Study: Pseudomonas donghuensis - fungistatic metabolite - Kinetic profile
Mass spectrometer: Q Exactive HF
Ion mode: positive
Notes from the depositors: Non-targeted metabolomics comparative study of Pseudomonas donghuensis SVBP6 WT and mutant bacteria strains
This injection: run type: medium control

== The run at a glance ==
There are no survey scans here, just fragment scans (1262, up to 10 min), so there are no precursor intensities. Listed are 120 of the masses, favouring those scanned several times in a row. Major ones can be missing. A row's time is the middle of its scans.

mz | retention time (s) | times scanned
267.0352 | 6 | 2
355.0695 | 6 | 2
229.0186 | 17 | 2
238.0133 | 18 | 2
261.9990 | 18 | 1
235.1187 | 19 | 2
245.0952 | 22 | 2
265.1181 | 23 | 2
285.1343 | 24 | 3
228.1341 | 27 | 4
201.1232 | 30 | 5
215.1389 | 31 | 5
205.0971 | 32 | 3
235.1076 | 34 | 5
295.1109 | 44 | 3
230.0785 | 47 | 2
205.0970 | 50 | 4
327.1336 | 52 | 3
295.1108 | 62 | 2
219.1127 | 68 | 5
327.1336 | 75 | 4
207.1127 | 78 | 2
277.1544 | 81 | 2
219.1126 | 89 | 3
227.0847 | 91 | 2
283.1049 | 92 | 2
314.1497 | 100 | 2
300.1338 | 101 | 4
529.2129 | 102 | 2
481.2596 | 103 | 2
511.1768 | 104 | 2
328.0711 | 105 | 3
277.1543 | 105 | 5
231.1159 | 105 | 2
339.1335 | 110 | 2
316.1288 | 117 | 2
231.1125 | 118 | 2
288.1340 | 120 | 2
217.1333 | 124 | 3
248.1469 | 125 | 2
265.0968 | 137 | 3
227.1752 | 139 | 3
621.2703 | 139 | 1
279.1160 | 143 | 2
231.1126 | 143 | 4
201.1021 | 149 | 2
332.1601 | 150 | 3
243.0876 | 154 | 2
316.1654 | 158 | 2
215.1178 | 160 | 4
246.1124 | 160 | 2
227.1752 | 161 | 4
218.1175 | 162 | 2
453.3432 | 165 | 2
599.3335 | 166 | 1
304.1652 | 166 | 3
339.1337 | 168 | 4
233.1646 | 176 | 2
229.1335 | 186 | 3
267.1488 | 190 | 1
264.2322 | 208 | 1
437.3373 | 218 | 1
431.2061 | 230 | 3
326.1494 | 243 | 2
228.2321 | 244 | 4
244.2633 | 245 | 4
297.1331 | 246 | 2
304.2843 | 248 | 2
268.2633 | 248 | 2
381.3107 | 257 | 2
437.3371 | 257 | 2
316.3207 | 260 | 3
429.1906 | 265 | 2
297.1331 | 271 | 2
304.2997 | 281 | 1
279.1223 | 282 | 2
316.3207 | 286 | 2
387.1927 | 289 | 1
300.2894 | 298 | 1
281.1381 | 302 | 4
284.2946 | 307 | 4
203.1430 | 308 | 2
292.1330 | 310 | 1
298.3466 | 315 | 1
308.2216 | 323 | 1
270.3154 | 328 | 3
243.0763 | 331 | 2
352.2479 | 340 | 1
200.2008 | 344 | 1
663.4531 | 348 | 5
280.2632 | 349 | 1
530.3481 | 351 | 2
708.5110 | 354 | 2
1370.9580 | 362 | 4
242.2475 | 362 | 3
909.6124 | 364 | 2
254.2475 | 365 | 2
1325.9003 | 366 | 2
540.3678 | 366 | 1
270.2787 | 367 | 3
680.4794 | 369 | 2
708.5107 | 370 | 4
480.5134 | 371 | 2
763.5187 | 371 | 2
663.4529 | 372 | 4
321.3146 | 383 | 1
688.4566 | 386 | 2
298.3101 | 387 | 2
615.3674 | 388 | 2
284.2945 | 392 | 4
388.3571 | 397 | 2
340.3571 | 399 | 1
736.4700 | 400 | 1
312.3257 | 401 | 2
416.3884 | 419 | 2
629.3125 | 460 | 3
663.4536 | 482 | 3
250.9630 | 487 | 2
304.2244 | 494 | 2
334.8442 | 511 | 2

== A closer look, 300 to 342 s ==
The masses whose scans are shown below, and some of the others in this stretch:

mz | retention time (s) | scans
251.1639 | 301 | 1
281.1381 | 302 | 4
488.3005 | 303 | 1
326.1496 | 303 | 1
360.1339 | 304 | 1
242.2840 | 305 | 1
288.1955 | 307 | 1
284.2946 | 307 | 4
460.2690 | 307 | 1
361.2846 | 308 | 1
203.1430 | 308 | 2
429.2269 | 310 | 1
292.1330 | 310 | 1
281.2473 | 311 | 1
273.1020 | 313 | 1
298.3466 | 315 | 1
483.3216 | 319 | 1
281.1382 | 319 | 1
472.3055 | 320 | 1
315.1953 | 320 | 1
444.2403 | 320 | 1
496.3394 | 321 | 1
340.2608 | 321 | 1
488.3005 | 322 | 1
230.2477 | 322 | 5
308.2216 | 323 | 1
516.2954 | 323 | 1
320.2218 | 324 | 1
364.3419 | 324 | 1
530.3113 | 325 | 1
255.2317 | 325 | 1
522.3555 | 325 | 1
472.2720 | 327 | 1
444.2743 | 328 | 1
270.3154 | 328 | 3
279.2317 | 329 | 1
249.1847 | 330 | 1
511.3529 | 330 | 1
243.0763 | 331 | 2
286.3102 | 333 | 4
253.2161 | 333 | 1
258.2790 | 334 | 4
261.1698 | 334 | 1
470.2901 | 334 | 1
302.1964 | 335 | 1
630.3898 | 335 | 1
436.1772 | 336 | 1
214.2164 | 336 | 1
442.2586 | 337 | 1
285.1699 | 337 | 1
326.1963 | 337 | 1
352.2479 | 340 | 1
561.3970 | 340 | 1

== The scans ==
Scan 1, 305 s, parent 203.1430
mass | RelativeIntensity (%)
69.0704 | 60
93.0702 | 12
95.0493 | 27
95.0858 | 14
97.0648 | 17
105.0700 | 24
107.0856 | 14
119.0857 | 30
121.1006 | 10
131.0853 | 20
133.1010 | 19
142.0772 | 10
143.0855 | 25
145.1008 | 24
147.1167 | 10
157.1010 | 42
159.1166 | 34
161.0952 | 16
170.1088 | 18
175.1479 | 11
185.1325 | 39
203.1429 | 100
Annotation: The ion is C14H19O+.
Peak formulas, by exact mass: 203.1429 C14H19O+ (precursor) | 185.1325 C14H17+ | 175.1479 C13H19+ | 170.1088 C13H14+• | 159.1166 C12H15+ | 157.1010 C12H13+ | 147.1167 C11H15+ | 145.1008 C11H13+ | 143.0855 C11H11+ | 142.0772 C11H10+• | 133.1010 C10H13+ | 131.0853 C10H11+ | 121.1006 C9H13+ | 119.0857 C9H11+ | 107.0856 C8H11+ | 105.0700 C8H9+ | 97.0648 C6H9O+ | 95.0858 C7H11+ | 95.0493 C6H7O+ | 93.0702 C7H9+ | 69.0704 C5H9+

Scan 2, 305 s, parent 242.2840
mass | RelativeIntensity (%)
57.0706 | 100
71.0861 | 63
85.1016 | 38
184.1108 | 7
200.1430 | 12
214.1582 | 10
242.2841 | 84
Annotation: The ion is C16H36N+. Class: Organonitrogen compounds.
Peak formulas, by exact mass: 242.2841 C16H36N+ (precursor) | 85.1016 C6H13+ | 71.0861 C5H11+ | 57.0706 C4H9+

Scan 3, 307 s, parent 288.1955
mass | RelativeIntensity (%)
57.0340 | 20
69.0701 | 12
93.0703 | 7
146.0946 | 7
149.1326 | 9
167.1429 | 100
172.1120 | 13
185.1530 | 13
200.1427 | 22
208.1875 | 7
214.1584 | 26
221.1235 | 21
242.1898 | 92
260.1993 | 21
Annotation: The ion is C18H26NO2+.
Peak formulas, by exact mass: 242.1898 C17H24N+ | 214.1584 C15H20N+ | 200.1427 C14H18N+ | 185.1530 C11H21O2+ | 172.1120 C12H14N+ | 167.1429 C11H19O+ | 149.1326 C11H17+ | 93.0703 C7H9+ | 69.0701 C5H9+ | 57.0340 C3H5O+

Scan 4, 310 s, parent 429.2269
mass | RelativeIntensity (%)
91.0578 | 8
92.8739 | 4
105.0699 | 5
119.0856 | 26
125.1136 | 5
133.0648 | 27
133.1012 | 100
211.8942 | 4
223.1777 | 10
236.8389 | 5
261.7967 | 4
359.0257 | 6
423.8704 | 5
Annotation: Tentative composition C25H33O6+.
Peak formulas, by exact mass: 133.1012 C10H13+ | 133.0648 C9H9O+ | 119.0856 C9H11+ | 105.0699 C8H9+

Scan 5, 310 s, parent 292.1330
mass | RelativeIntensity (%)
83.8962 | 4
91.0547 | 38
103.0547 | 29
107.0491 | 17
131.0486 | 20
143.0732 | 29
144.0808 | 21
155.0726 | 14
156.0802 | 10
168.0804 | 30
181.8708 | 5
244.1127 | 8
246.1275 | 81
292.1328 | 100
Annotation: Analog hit: 3-phenyl-2-pyrrolylpropanoic acid | O=C(O)C(Cc1ccccc1)n1cccc1 | [M+H]+ | delta +76.0313 | +C6H4. 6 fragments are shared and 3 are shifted. So [M+H]+ of C19H17NO2. The scaffold is a hypothesis.
Peak formulas, by exact mass: 292.1328 C19H18NO2+ (precursor) | 246.1275 C18H16N+ | 244.1127 C18H14N+ | 168.0804 C12H10N+ | 156.0802 C11H10N+ | 155.0726 C11H9N+• | 144.0808 C10H10N+ | 131.0486 C9H7O+ | 107.0491 C7H7O+ | 103.0547 C8H7+ | 91.0547 C7H7+

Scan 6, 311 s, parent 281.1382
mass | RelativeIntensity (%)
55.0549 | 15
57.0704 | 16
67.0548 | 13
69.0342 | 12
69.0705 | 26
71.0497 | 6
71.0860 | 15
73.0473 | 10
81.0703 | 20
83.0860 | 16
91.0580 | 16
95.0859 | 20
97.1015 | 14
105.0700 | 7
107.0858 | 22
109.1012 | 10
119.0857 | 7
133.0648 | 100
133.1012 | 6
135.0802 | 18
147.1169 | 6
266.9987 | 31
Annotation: Likely formula C15H20O5 ([M+H]+, ion C15H21O5+).
Peak formulas, by exact mass: 147.1169 C11H15+ | 135.0802 C9H11O+ | 133.1012 C10H13+ | 133.0648 C9H9O+ | 119.0857 C9H11+ | 109.1012 C8H13+ | 107.0858 C8H11+ | 105.0700 C8H9+ | 97.1015 C7H13+ | 95.0859 C7H11+ | 83.0860 C6H11+ | 81.0703 C6H9+ | 71.0860 C5H11+ | 71.0497 C4H7O+ | 69.0705 C5H9+ | 69.0342 C4H5O+ | 67.0548 C5H7+ | 57.0704 C4H9+ | 55.0549 C4H7+

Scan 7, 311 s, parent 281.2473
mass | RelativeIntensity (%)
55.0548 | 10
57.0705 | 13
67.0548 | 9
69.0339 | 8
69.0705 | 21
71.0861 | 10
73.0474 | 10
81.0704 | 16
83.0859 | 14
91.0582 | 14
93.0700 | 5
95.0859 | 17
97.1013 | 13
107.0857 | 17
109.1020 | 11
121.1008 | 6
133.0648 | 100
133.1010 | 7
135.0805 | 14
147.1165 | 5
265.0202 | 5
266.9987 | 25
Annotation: The ion is C18H33O2+.

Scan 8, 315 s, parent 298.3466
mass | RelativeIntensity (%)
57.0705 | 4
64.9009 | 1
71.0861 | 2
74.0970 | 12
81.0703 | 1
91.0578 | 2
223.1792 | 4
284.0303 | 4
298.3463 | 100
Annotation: The ion is C20H44N+. Class: Organonitrogen compounds.
Peak formulas, by exact mass: 298.3463 C20H44N+ (precursor) | 74.0970 C4H12N+ | 71.0861 C5H11+ | 57.0705 C4H9+

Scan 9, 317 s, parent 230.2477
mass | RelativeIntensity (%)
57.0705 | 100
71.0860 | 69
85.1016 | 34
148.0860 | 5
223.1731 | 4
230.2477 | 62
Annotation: The ion is C14H32NO+.
Peak formulas, by exact mass: 230.2477 C14H32NO+ (precursor) | 85.1016 C6H13+ | 71.0860 C5H11+ | 57.0705 C4H9+

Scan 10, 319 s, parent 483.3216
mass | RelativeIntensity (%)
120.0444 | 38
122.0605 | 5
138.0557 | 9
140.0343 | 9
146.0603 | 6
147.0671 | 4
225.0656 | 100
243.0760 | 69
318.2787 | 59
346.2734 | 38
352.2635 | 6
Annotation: Level 4: C29H43N2O4+.
Peak formulas, by exact mass: 352.2635 C24H34NO+ | 346.2734 C22H36NO2+ | 318.2787 C21H36NO+ | 243.0760 C13H11N2O3+ | 225.0656 C13H9N2O2+ | 146.0603 C9H8NO+ | 140.0343 C6H6NO3+ | 138.0557 C7H8NO2+ | 122.0605 C7H8NO+ | 120.0444 C7H6NO+

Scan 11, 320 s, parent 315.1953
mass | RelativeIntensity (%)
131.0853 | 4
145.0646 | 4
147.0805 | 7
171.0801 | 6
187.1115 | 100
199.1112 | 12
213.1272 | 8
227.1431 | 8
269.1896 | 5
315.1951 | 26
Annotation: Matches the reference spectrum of 1,4a-dimethyl-9-oxo-7-propan-2-yl-3,4,10,10a-tetrahydro-2H-phenanthrene-1-carboxylic acid. Formula C20H26O3, ion [M+H]+, structure CC(C)c1ccc2c(c1)C(=O)CC1C(C)(C(=O)O)CCCC21C. No standard was run, so an isomer is possible.
Peak formulas, by exact mass: 315.1951 C20H27O3+ (precursor) | 269.1896 C19H25O+ | 227.1431 C16H19O+ | 213.1272 C15H17O+ | 199.1112 C14H15O+ | 187.1115 C13H15O+ | 171.0801 C12H11O+ | 147.0805 C10H11O+ | 145.0646 C10H9O+ | 131.0853 C10H11+

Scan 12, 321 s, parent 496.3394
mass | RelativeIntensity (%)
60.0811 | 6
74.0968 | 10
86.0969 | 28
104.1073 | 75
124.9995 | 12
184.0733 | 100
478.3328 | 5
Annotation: LPC 16:0, C24H50NO7P, [M+H]+; lysophosphatidylcholine by its class-specific fragments.
Peak formulas, by exact mass: 184.0733 C5H15NO4P+ | 124.9995 C2H6O4P+ | 104.1073 C5H14NO+ | 86.0969 C5H12N+ | 74.0968 C4H12N+ | 60.0811 C3H10N+

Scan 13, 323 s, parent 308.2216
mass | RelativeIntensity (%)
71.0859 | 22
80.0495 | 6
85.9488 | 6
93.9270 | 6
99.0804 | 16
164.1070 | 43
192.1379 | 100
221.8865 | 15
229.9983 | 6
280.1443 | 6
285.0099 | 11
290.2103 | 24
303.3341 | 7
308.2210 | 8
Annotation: Likely formula C18H29NO3 ([M+H]+, ion C18H30NO3+).
Peak formulas, by exact mass: 308.2210 C18H30NO3+ (precursor) | 192.1379 C12H18NO+ | 164.1070 C10H14NO+ | 99.0804 C6H11O+ | 80.0495 C5H6N+ | 71.0859 C5H11+
Possible structures for C18H29NO3 [M+H]+ (probability): CCCCCc1ccc(C(=O)CCCCCCCC(=O)O)[nH]1 (in silico) 18% | not listed 82%

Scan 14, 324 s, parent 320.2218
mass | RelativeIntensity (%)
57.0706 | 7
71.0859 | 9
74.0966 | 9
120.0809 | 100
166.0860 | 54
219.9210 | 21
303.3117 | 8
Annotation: Likely formula C19H29NO3 ([M+H]+, ion C19H30NO3+).
Peak formulas, by exact mass: 166.0860 C9H12NO2+ | 120.0809 C8H10N+ | 74.0966 C4H12N+ | 71.0859 C5H11+ | 57.0706 C4H9+
Possible structures for C19H29NO3 [M+H]+ (probability): Phe-C10:0, CCCCCCCCCC(=O)NC(Cc1ccccc1)C(=O)O 20% | 2-(3,7-dimethyloctanoylamino)-3-phenylpropanoic acid, CC(C)CCCC(C)CC(=O)NC(Cc1ccccc1)C(=O)O 6% | not listed 74%

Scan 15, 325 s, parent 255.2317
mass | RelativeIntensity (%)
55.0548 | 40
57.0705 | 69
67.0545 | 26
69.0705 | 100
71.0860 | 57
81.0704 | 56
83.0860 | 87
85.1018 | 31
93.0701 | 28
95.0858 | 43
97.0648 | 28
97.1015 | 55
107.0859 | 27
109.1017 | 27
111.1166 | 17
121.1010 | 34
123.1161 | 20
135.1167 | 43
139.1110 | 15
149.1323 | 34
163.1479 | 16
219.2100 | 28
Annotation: The ion is C16H31O2+. Class: Fatty Acyls.
Peak formulas, by exact mass: 219.2100 C16H27+ | 139.1110 C9H15O+ | 135.1167 C10H15+ | 123.1161 C9H15+ | 121.1010 C9H13+ | 111.1166 C8H15+ | 109.1017 C8H13+ | 107.0859 C8H11+ | 97.1015 C7H13+ | 97.0648 C6H9O+ | 95.0858 C7H11+ | 93.0701 C7H9+ | 85.1018 C6H13+ | 83.0860 C6H11+ | 81.0704 C6H9+ | 71.0860 C5H11+ | 69.0705 C5H9+ | 67.0545 C5H7+ | 57.0705 C4H9+ | 55.0548 C4H7+

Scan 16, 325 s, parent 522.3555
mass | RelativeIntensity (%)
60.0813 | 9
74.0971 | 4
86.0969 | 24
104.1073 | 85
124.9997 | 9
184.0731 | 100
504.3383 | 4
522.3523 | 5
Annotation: Fragments are those of a lysophosphatidylcholine. Mass fits LPC 18:1, C26H52NO7P, as [M+H]+.
Peak formulas, by exact mass: 522.3523 C26H53NO7P+ (precursor) | 184.0731 C5H15NO4P+ | 124.9997 C2H6O4P+ | 104.1073 C5H14NO+ | 86.0969 C5H12N+ | 74.0971 C4H12N+ | 60.0813 C3H10N+

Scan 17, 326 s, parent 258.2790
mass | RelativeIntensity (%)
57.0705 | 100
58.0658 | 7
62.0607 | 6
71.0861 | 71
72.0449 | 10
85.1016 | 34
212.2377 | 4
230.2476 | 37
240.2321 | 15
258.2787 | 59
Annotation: Likely formula C16H35NO ([M+H]+, ion C16H36NO+).
Peak formulas, by exact mass: 258.2787 C16H36NO+ (precursor) | 230.2476 C14H32NO+ | 212.2377 C14H30N+ | 85.1016 C6H13+ | 71.0861 C5H11+ | 62.0607 C2H8NO+ | 58.0658 C3H8N+ | 57.0705 C4H9+

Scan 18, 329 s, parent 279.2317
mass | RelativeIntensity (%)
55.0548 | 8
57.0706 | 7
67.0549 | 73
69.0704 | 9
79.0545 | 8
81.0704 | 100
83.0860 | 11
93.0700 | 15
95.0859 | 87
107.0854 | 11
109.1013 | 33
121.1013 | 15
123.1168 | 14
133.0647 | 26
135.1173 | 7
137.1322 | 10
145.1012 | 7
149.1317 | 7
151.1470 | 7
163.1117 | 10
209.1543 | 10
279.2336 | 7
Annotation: The ion is C18H31O2+.
Peak formulas, by exact mass: 279.2336 C18H31O2+ (precursor) | 209.1543 C13H21O2+ | 163.1117 C11H15O+ | 149.1317 C11H17+ | 145.1012 C11H13+ | 137.1322 C10H17+ | 135.1173 C10H15+ | 133.0647 C9H9O+ | 123.1168 C9H15+ | 121.1013 C9H13+ | 109.1013 C8H13+ | 107.0854 C8H11+ | 95.0859 C7H11+ | 93.0700 C7H9+ | 83.0860 C6H11+ | 81.0704 C6H9+ | 79.0545 C6H7+ | 69.0704 C5H9+ | 67.0549 C5H7+ | 57.0706 C4H9+ | 55.0548 C4H7+

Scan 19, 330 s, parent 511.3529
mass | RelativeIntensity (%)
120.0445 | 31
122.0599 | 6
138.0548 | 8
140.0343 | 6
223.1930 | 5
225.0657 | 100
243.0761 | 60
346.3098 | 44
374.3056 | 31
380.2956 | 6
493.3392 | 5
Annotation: Best formula C31H46N2O4 as [M+H]+; not identified further.
Peak formulas, by exact mass: 380.2956 C26H38NO+ | 374.3056 C24H40NO2+ | 346.3098 C23H40NO+ | 243.0761 C13H11N2O3+ | 225.0657 C13H9N2O2+ | 140.0343 C6H6NO3+ | 138.0548 C7H8NO2+ | 122.0599 C7H8NO+ | 120.0445 C7H6NO+

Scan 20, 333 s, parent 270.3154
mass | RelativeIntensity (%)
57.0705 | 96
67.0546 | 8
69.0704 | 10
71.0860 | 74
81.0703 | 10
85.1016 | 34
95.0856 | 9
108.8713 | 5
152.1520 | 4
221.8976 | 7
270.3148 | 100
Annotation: The ion is C18H40N+.
Peak formulas, by exact mass: 270.3148 C18H40N+ (precursor) | 85.1016 C6H13+ | 71.0860 C5H11+ | 69.0704 C5H9+ | 57.0705 C4H9+

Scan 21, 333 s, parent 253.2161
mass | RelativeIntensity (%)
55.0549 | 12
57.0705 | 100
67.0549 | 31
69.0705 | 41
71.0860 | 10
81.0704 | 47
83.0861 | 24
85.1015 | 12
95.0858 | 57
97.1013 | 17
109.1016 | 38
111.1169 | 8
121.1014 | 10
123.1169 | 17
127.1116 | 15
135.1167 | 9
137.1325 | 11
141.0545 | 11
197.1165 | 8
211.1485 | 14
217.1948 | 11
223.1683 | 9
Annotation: The ion is C16H29O2+. Class: Fatty Acyls.
Peak formulas, by exact mass: 217.1948 C16H25+ | 137.1325 C10H17+ | 135.1167 C10H15+ | 127.1116 C8H15O+ | 123.1169 C9H15+ | 121.1014 C9H13+ | 111.1169 C8H15+ | 109.1016 C8H13+ | 97.1013 C7H13+ | 95.0858 C7H11+ | 85.1015 C6H13+ | 83.0861 C6H11+ | 81.0704 C6H9+ | 71.0860 C5H11+ | 69.0705 C5H9+ | 67.0549 C5H7+ | 57.0705 C4H9+ | 55.0549 C4H7+

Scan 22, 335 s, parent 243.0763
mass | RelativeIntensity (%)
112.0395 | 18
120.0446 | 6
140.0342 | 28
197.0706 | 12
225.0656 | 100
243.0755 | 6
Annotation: The ion is C13H11N2O3+. Class: Benzene and substituted derivatives.
Peak formulas, by exact mass: 243.0755 C13H11N2O3+ (precursor) | 225.0656 C13H9N2O2+ | 197.0706 C12H9N2O+ | 140.0342 C6H6NO3+ | 120.0446 C7H6NO+ | 112.0395 C5H6NO2+

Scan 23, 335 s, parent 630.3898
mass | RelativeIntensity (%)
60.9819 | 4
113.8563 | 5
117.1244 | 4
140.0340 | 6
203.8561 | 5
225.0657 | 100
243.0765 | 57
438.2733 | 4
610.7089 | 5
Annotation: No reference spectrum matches. Tentative formulas, best first: C38H52N3O5+, score 0.13. By mass alone: 140.0340 C6H6NO3+.

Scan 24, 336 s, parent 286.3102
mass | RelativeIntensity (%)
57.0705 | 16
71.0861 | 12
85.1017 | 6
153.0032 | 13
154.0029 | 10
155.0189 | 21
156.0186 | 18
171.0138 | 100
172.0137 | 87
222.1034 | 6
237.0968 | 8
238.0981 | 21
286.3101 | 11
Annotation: Tentative composition C18H40NO+. This spectrum alone may not be enough to confirm it. Much of the strong signal is not assigned to this ion.

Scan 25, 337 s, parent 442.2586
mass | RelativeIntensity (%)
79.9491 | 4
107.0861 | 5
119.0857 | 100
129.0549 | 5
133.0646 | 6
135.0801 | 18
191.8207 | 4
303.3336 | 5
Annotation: Precursor ion composition C26H36NO5+; no structure assigned.
Peak formulas, by exact mass: 135.0801 C9H11O+ | 133.0646 C9H9O+ | 129.0549 C6H9O3+ | 119.0857 C9H11+ | 107.0861 C8H11+

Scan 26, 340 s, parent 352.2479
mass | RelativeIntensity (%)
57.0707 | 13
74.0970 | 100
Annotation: The ion is C20H34NO4+.
Peak formulas, by exact mass: 74.0970 C4H12N+ | 57.0707 C4H9+

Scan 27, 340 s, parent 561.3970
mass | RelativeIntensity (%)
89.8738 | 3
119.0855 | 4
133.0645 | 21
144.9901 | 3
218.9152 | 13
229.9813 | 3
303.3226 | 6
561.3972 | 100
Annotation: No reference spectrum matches. Formula: undetermined. By mass alone: 133.0645 C9H9O+, 119.0855 C9H11+.

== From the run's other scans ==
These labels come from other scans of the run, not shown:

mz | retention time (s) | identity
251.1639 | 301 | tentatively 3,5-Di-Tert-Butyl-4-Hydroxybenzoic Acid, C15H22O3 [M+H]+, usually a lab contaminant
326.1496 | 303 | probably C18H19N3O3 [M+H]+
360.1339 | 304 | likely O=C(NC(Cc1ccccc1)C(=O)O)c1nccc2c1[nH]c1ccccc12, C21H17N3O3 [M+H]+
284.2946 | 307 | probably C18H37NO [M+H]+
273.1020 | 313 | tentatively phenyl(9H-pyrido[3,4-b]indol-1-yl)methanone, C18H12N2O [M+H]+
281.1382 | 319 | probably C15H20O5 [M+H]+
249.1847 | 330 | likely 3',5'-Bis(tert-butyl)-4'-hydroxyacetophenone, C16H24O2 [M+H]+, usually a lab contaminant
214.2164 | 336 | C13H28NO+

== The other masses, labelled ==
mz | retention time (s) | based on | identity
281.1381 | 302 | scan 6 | probably C15H20O5 [M+H]+
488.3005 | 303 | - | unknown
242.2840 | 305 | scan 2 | C16H36N+
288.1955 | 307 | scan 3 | C18H26NO2+
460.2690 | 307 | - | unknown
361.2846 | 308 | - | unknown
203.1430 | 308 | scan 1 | C14H19O+
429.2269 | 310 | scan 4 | tentatively C25H33O6+
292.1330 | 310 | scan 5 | probably C19H17NO2 [M+H]+
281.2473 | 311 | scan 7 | probably C18H33O2+
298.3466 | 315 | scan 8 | C20H44N+
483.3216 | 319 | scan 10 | C29H43N2O4+
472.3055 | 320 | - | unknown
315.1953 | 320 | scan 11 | putatively 1,4a-dimethyl-9-oxo-7-propan-2-yl-3,4,10,10a-tetrahydro-2H-phenanthrene-1-carboxylic acid, C20H26O3 [M+H]+
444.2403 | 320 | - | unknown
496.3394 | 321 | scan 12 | LPC 16:0, C24H50NO7P [M+H]+
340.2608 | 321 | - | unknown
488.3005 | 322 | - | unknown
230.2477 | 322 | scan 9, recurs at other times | C14H32NO+ (perhaps background, or a peak's tail)
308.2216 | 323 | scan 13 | probably C18H29NO3 [M+H]+
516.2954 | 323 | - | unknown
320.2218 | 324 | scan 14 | probably C19H29NO3 [M+H]+
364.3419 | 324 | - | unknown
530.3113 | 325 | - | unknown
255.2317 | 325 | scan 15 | C16H31O2+
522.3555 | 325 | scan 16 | LPC 18:1, C26H52NO7P [M+H]+
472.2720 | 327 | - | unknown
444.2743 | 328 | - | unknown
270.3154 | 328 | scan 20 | C18H40N+
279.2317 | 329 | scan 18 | C18H31O2+
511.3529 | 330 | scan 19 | probably C31H46N2O4 [M+H]+
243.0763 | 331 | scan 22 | C13H11N2O3+
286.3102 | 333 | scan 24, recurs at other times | tentatively C18H40NO+ (the spectrum may be mixed) (perhaps background, or a peak's tail)
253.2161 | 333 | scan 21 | C16H29O2+
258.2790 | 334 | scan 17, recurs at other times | probably C16H35NO [M+H]+ (perhaps background, or a peak's tail)
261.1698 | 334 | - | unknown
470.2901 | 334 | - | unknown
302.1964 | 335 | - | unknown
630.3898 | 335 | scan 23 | unknown
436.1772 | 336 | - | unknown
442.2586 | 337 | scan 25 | C26H36NO5+
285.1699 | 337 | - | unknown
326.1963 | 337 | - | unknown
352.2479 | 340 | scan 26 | C20H34NO4+
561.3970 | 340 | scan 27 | unknown